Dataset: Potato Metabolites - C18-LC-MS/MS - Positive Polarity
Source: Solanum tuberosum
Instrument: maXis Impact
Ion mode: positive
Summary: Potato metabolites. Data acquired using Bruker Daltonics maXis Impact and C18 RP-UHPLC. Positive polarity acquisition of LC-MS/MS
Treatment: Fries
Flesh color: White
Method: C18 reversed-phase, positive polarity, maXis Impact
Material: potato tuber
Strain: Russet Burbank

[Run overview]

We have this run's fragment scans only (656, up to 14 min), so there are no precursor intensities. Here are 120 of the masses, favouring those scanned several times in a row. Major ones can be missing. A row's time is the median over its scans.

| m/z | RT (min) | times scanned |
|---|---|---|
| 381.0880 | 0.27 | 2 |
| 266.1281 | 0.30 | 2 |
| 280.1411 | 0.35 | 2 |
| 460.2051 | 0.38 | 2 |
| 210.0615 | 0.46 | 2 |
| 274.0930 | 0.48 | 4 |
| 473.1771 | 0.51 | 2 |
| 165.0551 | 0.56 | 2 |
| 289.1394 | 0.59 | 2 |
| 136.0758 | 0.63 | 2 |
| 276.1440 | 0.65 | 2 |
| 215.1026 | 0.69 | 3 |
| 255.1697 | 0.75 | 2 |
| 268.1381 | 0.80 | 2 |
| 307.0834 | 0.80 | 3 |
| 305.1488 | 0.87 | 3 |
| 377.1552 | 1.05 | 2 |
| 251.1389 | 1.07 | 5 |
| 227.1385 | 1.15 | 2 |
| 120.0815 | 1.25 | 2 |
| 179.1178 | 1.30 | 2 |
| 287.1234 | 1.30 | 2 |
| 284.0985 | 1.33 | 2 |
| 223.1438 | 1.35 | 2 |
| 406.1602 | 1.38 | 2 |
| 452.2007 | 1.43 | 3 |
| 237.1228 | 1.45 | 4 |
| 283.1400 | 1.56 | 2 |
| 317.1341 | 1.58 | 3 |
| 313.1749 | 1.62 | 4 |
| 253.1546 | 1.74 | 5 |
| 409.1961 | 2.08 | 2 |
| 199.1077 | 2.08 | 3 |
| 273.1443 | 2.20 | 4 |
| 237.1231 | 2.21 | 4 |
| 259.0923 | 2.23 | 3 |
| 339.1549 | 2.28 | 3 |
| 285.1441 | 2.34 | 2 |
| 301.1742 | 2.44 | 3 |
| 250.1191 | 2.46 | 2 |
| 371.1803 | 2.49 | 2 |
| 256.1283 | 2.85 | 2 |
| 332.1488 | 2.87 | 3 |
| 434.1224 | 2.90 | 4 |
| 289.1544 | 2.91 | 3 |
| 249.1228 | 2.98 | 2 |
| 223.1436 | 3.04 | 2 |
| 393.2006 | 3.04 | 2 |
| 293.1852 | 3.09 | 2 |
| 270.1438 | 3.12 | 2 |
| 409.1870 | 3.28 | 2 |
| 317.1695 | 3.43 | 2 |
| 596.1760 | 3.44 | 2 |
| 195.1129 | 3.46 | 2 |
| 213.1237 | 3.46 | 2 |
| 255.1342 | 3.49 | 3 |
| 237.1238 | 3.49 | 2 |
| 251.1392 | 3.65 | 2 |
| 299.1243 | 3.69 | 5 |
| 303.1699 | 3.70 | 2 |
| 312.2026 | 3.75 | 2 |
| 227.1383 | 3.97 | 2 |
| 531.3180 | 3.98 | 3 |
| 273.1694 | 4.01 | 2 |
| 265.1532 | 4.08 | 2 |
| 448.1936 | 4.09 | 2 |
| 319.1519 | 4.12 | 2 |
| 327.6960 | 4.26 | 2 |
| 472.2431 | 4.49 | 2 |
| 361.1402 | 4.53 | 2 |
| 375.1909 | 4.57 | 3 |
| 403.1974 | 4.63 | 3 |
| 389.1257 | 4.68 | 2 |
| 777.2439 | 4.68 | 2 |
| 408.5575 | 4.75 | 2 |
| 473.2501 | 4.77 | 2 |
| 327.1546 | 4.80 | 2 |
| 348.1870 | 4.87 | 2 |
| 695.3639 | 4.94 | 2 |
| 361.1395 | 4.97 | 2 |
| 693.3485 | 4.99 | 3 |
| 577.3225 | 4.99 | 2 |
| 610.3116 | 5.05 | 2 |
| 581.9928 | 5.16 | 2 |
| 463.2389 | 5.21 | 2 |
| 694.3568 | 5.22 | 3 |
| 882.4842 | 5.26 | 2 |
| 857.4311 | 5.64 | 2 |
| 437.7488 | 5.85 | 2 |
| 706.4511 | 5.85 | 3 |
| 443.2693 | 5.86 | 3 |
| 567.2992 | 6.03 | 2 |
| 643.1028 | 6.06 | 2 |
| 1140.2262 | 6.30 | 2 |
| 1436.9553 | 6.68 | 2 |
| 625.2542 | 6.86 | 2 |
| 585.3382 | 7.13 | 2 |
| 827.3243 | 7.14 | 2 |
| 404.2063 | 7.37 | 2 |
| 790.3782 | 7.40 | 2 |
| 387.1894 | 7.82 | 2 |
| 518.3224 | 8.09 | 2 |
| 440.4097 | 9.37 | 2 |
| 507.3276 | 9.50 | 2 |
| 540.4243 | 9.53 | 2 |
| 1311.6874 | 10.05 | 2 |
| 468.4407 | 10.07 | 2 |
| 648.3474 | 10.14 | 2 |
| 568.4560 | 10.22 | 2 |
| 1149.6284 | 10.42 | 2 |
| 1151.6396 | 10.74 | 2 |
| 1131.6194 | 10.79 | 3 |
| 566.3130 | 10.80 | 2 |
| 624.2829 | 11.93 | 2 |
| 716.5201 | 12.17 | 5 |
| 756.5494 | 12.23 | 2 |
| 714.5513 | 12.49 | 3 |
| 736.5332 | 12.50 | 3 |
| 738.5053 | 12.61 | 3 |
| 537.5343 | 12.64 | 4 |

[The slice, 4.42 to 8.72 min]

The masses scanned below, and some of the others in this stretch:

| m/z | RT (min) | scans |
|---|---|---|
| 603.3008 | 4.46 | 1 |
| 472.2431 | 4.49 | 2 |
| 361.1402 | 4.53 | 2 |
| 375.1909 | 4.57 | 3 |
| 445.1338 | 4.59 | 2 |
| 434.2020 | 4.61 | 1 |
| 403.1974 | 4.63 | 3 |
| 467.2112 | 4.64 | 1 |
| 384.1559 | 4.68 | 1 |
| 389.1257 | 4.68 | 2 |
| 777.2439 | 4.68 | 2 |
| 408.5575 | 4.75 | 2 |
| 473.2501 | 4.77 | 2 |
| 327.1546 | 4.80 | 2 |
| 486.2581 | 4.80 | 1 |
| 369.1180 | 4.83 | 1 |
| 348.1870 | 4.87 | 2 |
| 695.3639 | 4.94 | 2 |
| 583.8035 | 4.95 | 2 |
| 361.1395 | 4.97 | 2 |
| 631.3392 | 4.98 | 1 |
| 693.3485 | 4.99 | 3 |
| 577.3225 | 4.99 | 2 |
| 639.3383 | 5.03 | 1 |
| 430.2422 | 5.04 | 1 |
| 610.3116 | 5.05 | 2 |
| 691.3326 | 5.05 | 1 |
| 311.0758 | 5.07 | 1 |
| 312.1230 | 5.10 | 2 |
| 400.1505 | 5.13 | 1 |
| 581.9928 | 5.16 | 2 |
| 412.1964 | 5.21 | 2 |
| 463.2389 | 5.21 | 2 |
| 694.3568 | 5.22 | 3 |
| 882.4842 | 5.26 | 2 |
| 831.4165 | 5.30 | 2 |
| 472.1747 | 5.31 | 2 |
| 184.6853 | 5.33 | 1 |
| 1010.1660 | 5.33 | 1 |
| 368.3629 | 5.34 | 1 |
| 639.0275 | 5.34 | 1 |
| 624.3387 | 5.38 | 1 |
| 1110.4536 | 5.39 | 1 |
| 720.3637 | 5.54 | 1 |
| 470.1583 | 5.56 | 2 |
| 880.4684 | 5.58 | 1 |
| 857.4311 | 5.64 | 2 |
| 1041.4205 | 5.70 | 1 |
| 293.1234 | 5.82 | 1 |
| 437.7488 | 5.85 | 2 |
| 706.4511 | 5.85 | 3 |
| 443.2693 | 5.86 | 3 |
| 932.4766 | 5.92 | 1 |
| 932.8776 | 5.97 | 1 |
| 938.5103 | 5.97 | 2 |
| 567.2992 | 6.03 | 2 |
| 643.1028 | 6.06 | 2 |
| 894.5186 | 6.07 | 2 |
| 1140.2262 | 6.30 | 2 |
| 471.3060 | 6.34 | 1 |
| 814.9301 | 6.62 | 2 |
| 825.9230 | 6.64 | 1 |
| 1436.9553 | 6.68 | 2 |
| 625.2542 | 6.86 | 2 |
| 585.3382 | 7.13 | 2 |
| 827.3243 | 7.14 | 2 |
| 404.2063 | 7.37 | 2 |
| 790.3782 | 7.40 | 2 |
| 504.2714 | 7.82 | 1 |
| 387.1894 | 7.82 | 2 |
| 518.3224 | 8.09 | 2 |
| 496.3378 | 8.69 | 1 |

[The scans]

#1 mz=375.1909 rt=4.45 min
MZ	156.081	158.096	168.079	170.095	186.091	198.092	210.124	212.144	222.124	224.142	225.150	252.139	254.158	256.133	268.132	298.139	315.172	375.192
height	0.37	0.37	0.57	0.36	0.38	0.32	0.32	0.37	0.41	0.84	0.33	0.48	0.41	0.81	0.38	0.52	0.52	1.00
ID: Best ion formula, uncertain: C20H27N2O5+. Estimated probability 0.60.
Possible structures for C20H26N2O5 [M+H]+ (probability): CCC1(CC(=O)NCC(=O)O)OCCc2c1[nH]c1c(C(C)(C)O)cccc21 (in silico) (0.06) | CCC1(CC(=O)NC(C)C(=O)O)OCCc2c1[nH]c1c(C(C)O)cccc21 (in silico) (0.03) | CCC(O)c1cccc2c3c([nH]c12)C(CC)(CC(=O)NCC(=O)O)OCC3 (in silico) (0.03) | not listed (0.88)
Fragment ions: 156.081: C11H10N+ | 158.096: C11H12N+ | 168.079: C9H12O3+• | 186.091: C12H12NO+ | 198.092: C13H12NO+ | 210.124: C12H18O3+• | 212.144: C15H18N+ | 222.124: C13H18O3+• | 224.142: C13H20O3+• | 225.150: C13H21O3+ | 252.139: C17H18NO+ | 256.133: C16H18NO2+ | 268.132: C17H18NO2+ | 315.172: C18H23N2O3+ (C2H4O2 lost) | 375.192: precursor

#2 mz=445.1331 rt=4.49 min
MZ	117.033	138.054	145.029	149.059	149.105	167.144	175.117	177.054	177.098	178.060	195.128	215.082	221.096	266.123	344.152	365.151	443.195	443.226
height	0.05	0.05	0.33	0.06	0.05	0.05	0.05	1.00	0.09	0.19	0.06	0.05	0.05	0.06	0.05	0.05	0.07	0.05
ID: Ion C19H25O12+, likely [M+H]+ of C19H24O12; structure open. This scan alone may not settle the call. Estimated probability 0.79.
Fragment ions: 117.033: C8H5O+ | 145.029: C9H5O2+ | 149.059: C9H9O2+ | 177.054: C10H9O3+ | 221.096: C16H13O+

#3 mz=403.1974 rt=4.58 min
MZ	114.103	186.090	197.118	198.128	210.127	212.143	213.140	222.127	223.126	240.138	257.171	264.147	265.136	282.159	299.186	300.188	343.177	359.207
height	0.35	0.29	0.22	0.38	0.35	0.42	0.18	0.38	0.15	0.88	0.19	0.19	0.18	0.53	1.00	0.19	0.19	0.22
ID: Mass differences fit CO2 to 359.207, C2H4O2 to 343.177.

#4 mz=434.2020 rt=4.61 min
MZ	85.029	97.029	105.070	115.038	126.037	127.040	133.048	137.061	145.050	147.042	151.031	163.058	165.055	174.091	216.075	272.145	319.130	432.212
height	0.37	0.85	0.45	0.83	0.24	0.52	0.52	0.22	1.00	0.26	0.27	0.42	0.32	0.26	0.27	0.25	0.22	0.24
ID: The ion is C19H32NO10+. Estimated probability 0.95.
Fragment ions: 85.029: C4H5O2+ | 97.029: C5H5O2+ | 105.070: C8H9+ | 115.038: C5H7O3+ | 127.040: C6H7O3+ | 145.050: C6H9O4+ | 165.055: C9H9O3+ | 174.091: C11H12NO+

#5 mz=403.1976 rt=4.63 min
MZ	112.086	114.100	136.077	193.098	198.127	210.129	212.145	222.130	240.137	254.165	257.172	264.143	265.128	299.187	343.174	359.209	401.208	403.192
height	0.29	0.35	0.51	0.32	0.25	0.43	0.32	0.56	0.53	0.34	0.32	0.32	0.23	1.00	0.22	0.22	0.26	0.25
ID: Mass differences fit CO2 to 359.209. Fragments with one fitting formula: 136.077 C8H10NO+. Commonly read as 136.077 (tyrosine immonium), though other structures fit.

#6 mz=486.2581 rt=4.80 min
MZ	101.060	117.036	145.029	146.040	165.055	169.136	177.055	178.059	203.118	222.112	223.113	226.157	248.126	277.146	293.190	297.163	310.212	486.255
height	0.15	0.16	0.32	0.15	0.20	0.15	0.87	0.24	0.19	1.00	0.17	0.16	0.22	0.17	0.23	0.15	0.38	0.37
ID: Ion C26H36N3O6+, likely [M+H]+ of C26H35N3O6; structure open. Estimated probability 0.97.
Possible structures for C26H35N3O6 [M+H]+ (probability): COc1cc(C=CC(=O)NCCCCNCCCNC(=O)CCc2ccc(O)c(O)c2)ccc1O (in silico) (0.10) | COc1cc(C=CC(=O)NCCCNCCCCNC(=O)CCc2ccc(O)c(O)c2)ccc1O (in silico) (0.08) | not listed (0.82)
Fragment ions: 101.060: C5H9O2+ | 145.029: C9H5O2+ | 165.055: C9H9O3+ | 177.055: C10H9O3+ | 203.118: C12H15N2O+ | 222.112: C12H16NO3+ | 223.113: C16H15O+ | 277.146: C19H19NO+• | 293.190: C21H25O+ | 297.163: C23H21+ | 310.212: C16H28N3O3+ | 486.255: precursor

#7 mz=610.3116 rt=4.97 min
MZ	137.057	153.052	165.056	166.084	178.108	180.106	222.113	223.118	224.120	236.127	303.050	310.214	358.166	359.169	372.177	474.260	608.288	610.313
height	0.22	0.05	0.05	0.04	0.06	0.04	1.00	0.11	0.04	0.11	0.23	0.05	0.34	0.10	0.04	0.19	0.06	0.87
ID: Best ion formula, uncertain: C33H44N3O8+. Estimated probability 0.51.
Fragment ions: 137.057: C6H7N3O+• | 153.052: C3H9N2O5+ | 178.108: C7H16NO4+ | 222.113: C12H16NO3+ | 236.127: C13H18NO3+ | 303.050: C15H11O7+ | 358.166: C20H24NO5+ | 372.177: C16H26N3O7+ | 474.260: C25H36N3O6+ | 610.313: precursor

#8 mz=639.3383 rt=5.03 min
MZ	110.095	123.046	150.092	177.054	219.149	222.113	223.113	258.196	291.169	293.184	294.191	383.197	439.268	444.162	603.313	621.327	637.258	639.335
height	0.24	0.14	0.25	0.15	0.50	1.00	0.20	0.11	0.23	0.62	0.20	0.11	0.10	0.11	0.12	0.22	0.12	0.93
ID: Best ion formula, uncertain: C34H47N4O8+. Estimated probability 0.56.
Fragment ions: 150.092: C9H12NO+ | 177.054: C10H9O3+ | 219.149: C13H19N2O+ | 222.113: C12H16NO3+ | 223.113: C16H15O+ | 258.196: C16H24N3+ | 291.169: C16H23N2O3+ | 294.191: C13H28NO6+ | 383.197: C22H27N2O4+ | 444.162: C23H26NO8+ | 621.327: C34H45N4O7+ (H2O lost) | 639.335: precursor

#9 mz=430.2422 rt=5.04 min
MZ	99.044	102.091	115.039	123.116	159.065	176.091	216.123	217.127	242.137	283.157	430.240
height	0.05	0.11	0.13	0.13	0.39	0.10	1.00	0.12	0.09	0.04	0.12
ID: Likely COC(=O)CCC(=O)OCCN1C(C)(C)CC(OC(=O)CCC(=O)OC)CC1(C)C (C21H35NO8, [M+H]+). Estimated probability 0.76.
Possible structures for C21H35NO8 [M+H]+ (probability): COC(=O)CCC(=O)OCCN1C(C)(C)CC(OC(=O)CCC(=O)OC)CC1(C)C (0.76) | not listed (0.24)
Fragment ions: 99.044: C5H7O2+ | 102.091: C5H12NO+ | 115.039: C5H7O3+ from *C(=O)CCC(=O)OC | 123.116: C9H15+ | 159.065: C7H11O4+ from *CCOC(=O)CCC(=O)OC | 176.091: C7H14NO4+ | 216.123: C10H18NO4+ | 242.137: C12H20NO4+ | 430.240: precursor

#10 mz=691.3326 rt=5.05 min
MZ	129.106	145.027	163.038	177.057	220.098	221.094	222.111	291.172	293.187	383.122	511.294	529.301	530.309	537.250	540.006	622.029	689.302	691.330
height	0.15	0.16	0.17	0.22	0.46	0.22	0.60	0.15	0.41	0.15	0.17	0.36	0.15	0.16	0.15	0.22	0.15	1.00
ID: Best ion formula, uncertain: C37H47N4O9+. Estimated probability 0.61.
Fragment ions: 163.038: C7H5N3O2+• | 177.057: C13H7N+• | 220.098: C12H14NO3+ | 221.094: C14H11N3+• | 291.172: C16H23N2O3+ | 293.187: C16H25N2O3+ | 537.250: C31H37O8+ | 691.330: precursor

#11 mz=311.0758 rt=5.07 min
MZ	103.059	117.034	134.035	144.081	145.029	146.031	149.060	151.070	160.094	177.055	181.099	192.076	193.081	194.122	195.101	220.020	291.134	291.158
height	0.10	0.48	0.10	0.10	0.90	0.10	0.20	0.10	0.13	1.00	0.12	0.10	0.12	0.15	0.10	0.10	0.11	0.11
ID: [M+H]+ of C14H14O8; a weak lead is feruloyl malate, COc1cc(C=CC(=O)OC(CC(=O)O)C(=O)O)ccc1O or something close to it. Estimated probability 0.58. Likely class: Cinnamic acids and derivatives.
Possible structures for C14H14O8 [M+H]+ (probability): feruloyl malate, COc1cc(C=CC(=O)OC(CC(=O)O)C(=O)O)ccc1O (0.22) | COc1cc(C=CC(=O)OC(=O)C(O)CC(=O)O)ccc1O (0.04) | not listed (0.74)
Fragment ions: 117.034: C8H5O+ | 145.029: C9H5O2+ | 149.060: C9H9O2+ | 177.055: C10H9O3+ | 195.101: C11H15O3+

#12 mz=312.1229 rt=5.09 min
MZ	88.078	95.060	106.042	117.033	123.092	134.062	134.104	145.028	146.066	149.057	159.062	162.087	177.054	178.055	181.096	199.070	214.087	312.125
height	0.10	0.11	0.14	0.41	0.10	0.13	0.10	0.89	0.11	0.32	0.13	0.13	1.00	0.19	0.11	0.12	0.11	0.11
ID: The ion is C18H18NO4+. Estimated probability 0.99.
Fragment ions: 106.042: C7H6O+• | 117.033: C8H5O+ | 145.028: C9H5O2+ | 177.054: C10H9O3+ | 214.087: C13H12NO2+ (C5H6O2 lost) | 312.125: precursor

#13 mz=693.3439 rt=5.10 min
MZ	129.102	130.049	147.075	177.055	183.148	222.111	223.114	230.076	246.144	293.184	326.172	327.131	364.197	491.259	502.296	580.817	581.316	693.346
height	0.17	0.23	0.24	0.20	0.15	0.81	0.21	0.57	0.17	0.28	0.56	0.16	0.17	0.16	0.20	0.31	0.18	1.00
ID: [M+H]+ of C37H48N4O9; best candidate, uncertain: O=C(C=Cc1ccc(O)c(O)c1)NCCCN(CCCCNCCCNC(=O)CCc1ccc(O)c(O)c1)C(=O)CCc1ccc(O)c(O)c1. This scan alone may not settle the call. Estimated probability 0.57.
Possible structures for C37H48N4O9 [M+H]+ (probability): O=C(C=Cc1ccc(O)c(O)c1)NCCCN(CCCCNCCCNC(=O)CCc1ccc(O)c(O)c1)C(=O)CCc1ccc(O)c(O)c1 (0.57) | not listed (0.43)
Fragment ions: 129.102: C6H13N2O+ | 177.055: C10H9O3+ | 230.076: C8H12N3O5+ | 246.144: C10H20N3O4+ | 326.172: C15H24N3O5+ | 327.131: C13H19N4O6+ | 364.197: C16H30NO8+ | 491.259: C34H35O3+ | 502.296: C32H40NO4+ | 693.346: precursor

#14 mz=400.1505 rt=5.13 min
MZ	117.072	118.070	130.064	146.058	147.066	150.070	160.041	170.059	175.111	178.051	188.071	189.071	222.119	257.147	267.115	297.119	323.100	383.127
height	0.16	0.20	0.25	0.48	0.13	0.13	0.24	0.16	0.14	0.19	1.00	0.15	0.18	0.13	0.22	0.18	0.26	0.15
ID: Best ion formula, uncertain: C20H22N3O6+. Estimated probability 0.57.
Fragment ions: 147.066: C6H11O4+ | 170.059: C11H8NO+ | 175.111: C12H15O+ | 178.051: C9H8NO3+ | 188.071: C11H10NO2+ | 189.071: C15H9+ | 267.115: C16H15N2O2+ | 297.119: C14H19NO6+• | 323.100: C18H15N2O4+ (C2H7NO2 lost)

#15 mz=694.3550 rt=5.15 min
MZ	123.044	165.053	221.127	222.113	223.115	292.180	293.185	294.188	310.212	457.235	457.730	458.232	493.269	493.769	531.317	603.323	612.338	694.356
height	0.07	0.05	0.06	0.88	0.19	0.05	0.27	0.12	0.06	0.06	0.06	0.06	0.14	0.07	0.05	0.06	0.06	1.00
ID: Best ion formula, uncertain: C37H49N4O9+. What was isolated is the M+1 isotope of that ion. Estimated probability 0.61.

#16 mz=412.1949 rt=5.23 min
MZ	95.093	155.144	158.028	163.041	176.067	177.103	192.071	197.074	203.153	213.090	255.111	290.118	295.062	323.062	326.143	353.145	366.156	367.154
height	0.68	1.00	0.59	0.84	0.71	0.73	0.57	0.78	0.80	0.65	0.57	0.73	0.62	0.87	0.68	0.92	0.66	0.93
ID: Ion C21H26N5O4+, likely [M+H]+ of C21H25N5O4; structure open. Estimated probability 0.73. Likely class: Carboxylic acids and derivatives. This scan alone may not settle the call.
Fragment ions: 155.144: C10H19O+ | 176.067: C5H10N3O4+ | 177.103: C10H13N2O+ | 203.153: C13H19N2+ | 255.111: C10H15N4O4+ | 290.118: C19H16NO2+ | 366.156: C19H20N5O3+ (C2H6O lost) | 367.154: C20H21N3O4+•

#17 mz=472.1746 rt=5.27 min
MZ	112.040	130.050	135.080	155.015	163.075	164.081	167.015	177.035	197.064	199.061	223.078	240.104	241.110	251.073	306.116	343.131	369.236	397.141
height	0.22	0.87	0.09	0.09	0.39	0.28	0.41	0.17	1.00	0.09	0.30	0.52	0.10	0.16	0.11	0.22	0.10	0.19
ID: [M+H]+ of C20H29N3O8S; a weak lead is CC(C)(C)c1cc(O)c(SCC(NC(=O)CCC(N)C(=O)O)C(=O)NCC(=O)O)cc1O or something close to it. Estimated probability 0.50. Likely class: Carboxylic acids and derivatives.
Possible structures for C20H29N3O8S [M+H]+ (probability): CC(C)(C)c1cc(O)c(SCC(NC(=O)CCC(N)C(=O)O)C(=O)NCC(=O)O)cc1O (0.12) | not listed (0.88)
Fragment ions: 112.040: C5H6NO2+ | 130.050: C5H8NO3+ | 135.080: C9H11O+ | 155.015: C7H7O2S+ | 163.075: C10H11O2+ | 167.015: C8H7O2S+ | 177.035: C8H7N3S+• | 197.064: C10H13O2S+ | 199.061: C9H11O5+ | 223.078: C12H15O2S+ | 241.110: C9H21O5S+ | 251.073: C13H15O3S+ | 306.116: C16H20NO3S+ | 343.131: C15H23N2O5S+ | 397.141: C18H25N2O6S+ (C2H5NO2 lost)

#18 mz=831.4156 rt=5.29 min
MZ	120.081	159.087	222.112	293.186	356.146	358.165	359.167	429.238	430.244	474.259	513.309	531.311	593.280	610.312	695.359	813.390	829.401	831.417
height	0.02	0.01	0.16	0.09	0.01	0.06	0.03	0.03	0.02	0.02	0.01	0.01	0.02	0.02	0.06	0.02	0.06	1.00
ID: Best ion formula, uncertain: C45H59N4O11+. Estimated probability 0.61.
Fragment ions: 120.081: C8H10N+ | 159.087: C5H11N4O2+ | 222.112: C12H16NO3+ | 293.186: C16H25N2O3+ | 358.165: C20H24NO5+ | 430.244: C21H36NO8+ | 474.259: C25H36N3O6+ | 831.417: precursor

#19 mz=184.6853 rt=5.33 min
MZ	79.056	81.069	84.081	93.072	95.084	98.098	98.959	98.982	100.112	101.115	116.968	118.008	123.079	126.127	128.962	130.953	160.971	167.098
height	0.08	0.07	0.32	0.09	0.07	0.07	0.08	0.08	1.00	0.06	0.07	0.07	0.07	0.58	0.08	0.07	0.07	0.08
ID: No annotation.

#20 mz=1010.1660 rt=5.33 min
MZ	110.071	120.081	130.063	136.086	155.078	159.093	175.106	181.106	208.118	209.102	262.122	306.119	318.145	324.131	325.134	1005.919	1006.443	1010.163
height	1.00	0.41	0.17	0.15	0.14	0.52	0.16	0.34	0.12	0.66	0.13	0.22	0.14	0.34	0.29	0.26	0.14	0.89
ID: Fragments with one fitting formula: 120.081 C8H10N+. Commonly read as 120.081 (phenylalanine immonium), though other structures fit.

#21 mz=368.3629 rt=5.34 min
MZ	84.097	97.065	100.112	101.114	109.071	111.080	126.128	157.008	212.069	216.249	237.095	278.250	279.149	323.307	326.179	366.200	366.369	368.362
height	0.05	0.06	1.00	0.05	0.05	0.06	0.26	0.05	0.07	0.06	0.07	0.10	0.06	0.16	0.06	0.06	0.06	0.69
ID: Best ion formula, uncertain: C22H46N3O+. This scan alone may not settle the call. Estimated probability 0.73.
Possible structures for C22H45N3O [M+H]+ (probability): C=CCCCCCCCC(=O)N(CCCCN(C)C)CCCCN(C)C (in silico) (0.13) | not listed (0.87)
Fragment ions: 97.065: C6H9O+ | 100.112: C6H14N+ | 111.080: C7H11O+ | 126.128: C8H16N+ | 323.307: C20H39N2O+ (C2H7N lost) | 368.362: precursor

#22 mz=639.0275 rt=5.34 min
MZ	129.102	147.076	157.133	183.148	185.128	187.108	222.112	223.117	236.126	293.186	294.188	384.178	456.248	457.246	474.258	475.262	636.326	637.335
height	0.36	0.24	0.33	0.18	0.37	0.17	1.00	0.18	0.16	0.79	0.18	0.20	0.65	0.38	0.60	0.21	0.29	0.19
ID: Fragments with one fitting formula: 147.076 C5H11N2O3+.

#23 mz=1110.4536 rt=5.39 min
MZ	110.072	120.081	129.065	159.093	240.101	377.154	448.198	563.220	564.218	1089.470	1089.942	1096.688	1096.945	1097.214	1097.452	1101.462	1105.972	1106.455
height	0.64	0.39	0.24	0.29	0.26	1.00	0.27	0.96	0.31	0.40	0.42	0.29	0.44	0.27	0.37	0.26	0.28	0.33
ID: Fragments with one fitting formula: 129.065 C5H9N2O2+, 120.081 C8H10N+. Commonly read as 120.081 (phenylalanine immonium), though other structures fit.

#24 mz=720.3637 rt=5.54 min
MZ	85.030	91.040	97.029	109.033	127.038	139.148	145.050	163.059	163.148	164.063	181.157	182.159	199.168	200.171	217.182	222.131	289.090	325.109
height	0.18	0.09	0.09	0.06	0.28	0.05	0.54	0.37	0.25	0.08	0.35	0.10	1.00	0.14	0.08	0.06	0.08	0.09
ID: Ion C30H58NO18+, likely [M+NH4]+ of C30H54O18; structure open. Estimated probability 0.96.
Fragment ions: 91.040: C3H7O3+ | 97.029: C5H5O2+ | 127.038: C6H7O3+ | 139.148: C10H19+ | 145.050: C6H9O4+ | 163.059: C6H11O5+ | 163.148: C12H19+ | 199.168: C12H23O2+ | 325.109: C19H17O5+

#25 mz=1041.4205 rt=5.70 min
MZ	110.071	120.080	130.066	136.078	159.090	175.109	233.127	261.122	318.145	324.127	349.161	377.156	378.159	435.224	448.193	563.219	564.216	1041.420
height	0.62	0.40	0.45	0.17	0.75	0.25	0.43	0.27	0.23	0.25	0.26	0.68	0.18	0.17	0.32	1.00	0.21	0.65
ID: Fragments with one fitting formula: 130.066 C9H8N+. Commonly read as 130.066 (indole methylene), though other structures fit.

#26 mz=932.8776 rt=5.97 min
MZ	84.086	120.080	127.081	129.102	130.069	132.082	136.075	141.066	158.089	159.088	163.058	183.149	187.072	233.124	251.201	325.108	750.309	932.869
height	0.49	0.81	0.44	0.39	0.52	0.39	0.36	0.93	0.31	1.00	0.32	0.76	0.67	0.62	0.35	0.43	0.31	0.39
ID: Fragments with one fitting formula: 141.066 C6H9N2O2+.

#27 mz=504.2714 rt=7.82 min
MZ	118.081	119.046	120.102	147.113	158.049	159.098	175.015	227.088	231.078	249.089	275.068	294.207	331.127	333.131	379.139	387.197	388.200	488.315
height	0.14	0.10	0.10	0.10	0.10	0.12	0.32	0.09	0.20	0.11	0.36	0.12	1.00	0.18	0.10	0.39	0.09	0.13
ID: Fragments with one fitting formula: 120.102 C5H14NO2+. Ranked ion formulas (unconfirmed): C22H44NNaO8P+, score 0.22.

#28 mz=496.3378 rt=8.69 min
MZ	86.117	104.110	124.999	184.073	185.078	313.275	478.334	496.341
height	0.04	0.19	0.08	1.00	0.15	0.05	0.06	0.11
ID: The ion is C24H51NO7P+. Estimated probability 0.99. Likely class: Glycerophospholipids.
Fragment ions: 124.999: C2H6O4P+ | 184.073: C5H15NO4P+ | 313.275: C19H37O3+ | 496.341: precursor

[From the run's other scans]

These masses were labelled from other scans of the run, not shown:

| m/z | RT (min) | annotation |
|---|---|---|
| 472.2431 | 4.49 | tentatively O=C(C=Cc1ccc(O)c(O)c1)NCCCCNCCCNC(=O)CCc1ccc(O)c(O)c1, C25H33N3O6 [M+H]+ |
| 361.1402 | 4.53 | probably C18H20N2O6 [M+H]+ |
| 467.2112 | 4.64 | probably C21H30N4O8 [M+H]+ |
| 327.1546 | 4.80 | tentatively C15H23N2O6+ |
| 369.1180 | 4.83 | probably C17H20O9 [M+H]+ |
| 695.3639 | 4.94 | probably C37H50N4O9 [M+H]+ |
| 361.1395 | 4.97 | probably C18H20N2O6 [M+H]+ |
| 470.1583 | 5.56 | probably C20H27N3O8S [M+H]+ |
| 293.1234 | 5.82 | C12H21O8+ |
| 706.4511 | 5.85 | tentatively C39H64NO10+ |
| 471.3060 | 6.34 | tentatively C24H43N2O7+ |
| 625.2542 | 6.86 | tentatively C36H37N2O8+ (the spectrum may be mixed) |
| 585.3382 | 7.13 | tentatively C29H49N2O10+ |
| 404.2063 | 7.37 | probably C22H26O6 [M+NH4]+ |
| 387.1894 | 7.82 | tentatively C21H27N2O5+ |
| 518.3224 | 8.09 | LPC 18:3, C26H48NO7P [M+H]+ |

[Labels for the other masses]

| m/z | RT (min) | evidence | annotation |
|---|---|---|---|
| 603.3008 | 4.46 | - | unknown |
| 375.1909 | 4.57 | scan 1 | tentatively C20H27N2O5+ |
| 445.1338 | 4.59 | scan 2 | probably C19H24O12 [M+H]+ |
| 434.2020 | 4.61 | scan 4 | C19H32NO10+ |
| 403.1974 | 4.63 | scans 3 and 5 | unknown |
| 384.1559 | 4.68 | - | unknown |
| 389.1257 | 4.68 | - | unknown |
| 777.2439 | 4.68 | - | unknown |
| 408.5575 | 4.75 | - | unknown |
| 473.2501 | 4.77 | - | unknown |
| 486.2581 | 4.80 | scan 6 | probably C26H35N3O6 [M+H]+ |
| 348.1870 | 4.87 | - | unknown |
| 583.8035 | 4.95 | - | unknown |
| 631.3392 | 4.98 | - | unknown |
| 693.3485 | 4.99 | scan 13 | tentatively O=C(C=Cc1ccc(O)c(O)c1)NCCCN(CCCCNCCCNC(=O)CCc1ccc(O)c(O)c1)C(=O)CCc1ccc(O)c(O)c1, C37H48N4O9 [M+H]+ |
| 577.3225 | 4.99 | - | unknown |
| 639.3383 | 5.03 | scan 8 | tentatively C34H47N4O8+ |
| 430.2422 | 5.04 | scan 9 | likely COC(=O)CCC(=O)OCCN1C(C)(C)CC(OC(=O)CCC(=O)OC)CC1(C)C, C21H35NO8 [M+H]+, usually a lab contaminant |
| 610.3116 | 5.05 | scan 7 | tentatively C33H44N3O8+ |
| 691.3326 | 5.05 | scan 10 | tentatively C37H47N4O9+ |
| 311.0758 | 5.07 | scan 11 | tentatively feruloyl malate or an isomer, C14H14O8 [M+H]+ |
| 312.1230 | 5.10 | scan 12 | C18H18NO4+ |
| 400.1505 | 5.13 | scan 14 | tentatively C20H22N3O6+ |
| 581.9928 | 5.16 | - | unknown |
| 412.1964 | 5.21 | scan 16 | probably C21H25N5O4 [M+H]+ |
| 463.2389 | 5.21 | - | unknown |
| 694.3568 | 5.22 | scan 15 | perhaps an isotope peak of C37H49N4O9+ |
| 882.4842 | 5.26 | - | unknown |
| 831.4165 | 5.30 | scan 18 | tentatively C45H59N4O11+ |
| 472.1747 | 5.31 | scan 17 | tentatively CC(C)(C)c1cc(O)c(SCC(NC(=O)CCC(N)C(=O)O)C(=O)NCC(=O)O)cc1O or an isomer, C20H29N3O8S [M+H]+ |
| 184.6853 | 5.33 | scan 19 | unknown |
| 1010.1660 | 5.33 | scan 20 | unknown |
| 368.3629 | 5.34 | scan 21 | tentatively C22H46N3O+ |
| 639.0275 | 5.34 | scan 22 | unknown |
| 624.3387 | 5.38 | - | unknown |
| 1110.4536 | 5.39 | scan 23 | unknown |
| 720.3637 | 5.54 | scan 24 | probably C30H54O18 [M+NH4]+ |
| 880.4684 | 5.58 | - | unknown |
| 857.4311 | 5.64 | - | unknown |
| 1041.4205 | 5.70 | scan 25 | unknown |
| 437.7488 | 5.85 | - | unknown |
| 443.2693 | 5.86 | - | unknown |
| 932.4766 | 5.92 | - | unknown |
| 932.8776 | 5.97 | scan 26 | unknown |
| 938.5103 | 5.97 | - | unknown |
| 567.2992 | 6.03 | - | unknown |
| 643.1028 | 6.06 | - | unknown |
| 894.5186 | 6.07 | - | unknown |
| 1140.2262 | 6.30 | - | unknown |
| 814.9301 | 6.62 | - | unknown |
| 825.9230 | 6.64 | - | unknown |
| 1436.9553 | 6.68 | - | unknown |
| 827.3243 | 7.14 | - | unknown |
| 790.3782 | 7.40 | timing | probably [2M+NH4]+ of the molecule that gives 404.2063 (C22H26O6) |
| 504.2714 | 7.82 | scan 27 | unknown |
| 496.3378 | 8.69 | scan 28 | C24H51NO7P+ |

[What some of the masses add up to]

- At 7.37 min, 2 masses probably come from one molecule, C22H26O6: 404.2063 [M+NH4]+ and 790.3782 [2M+NH4]+.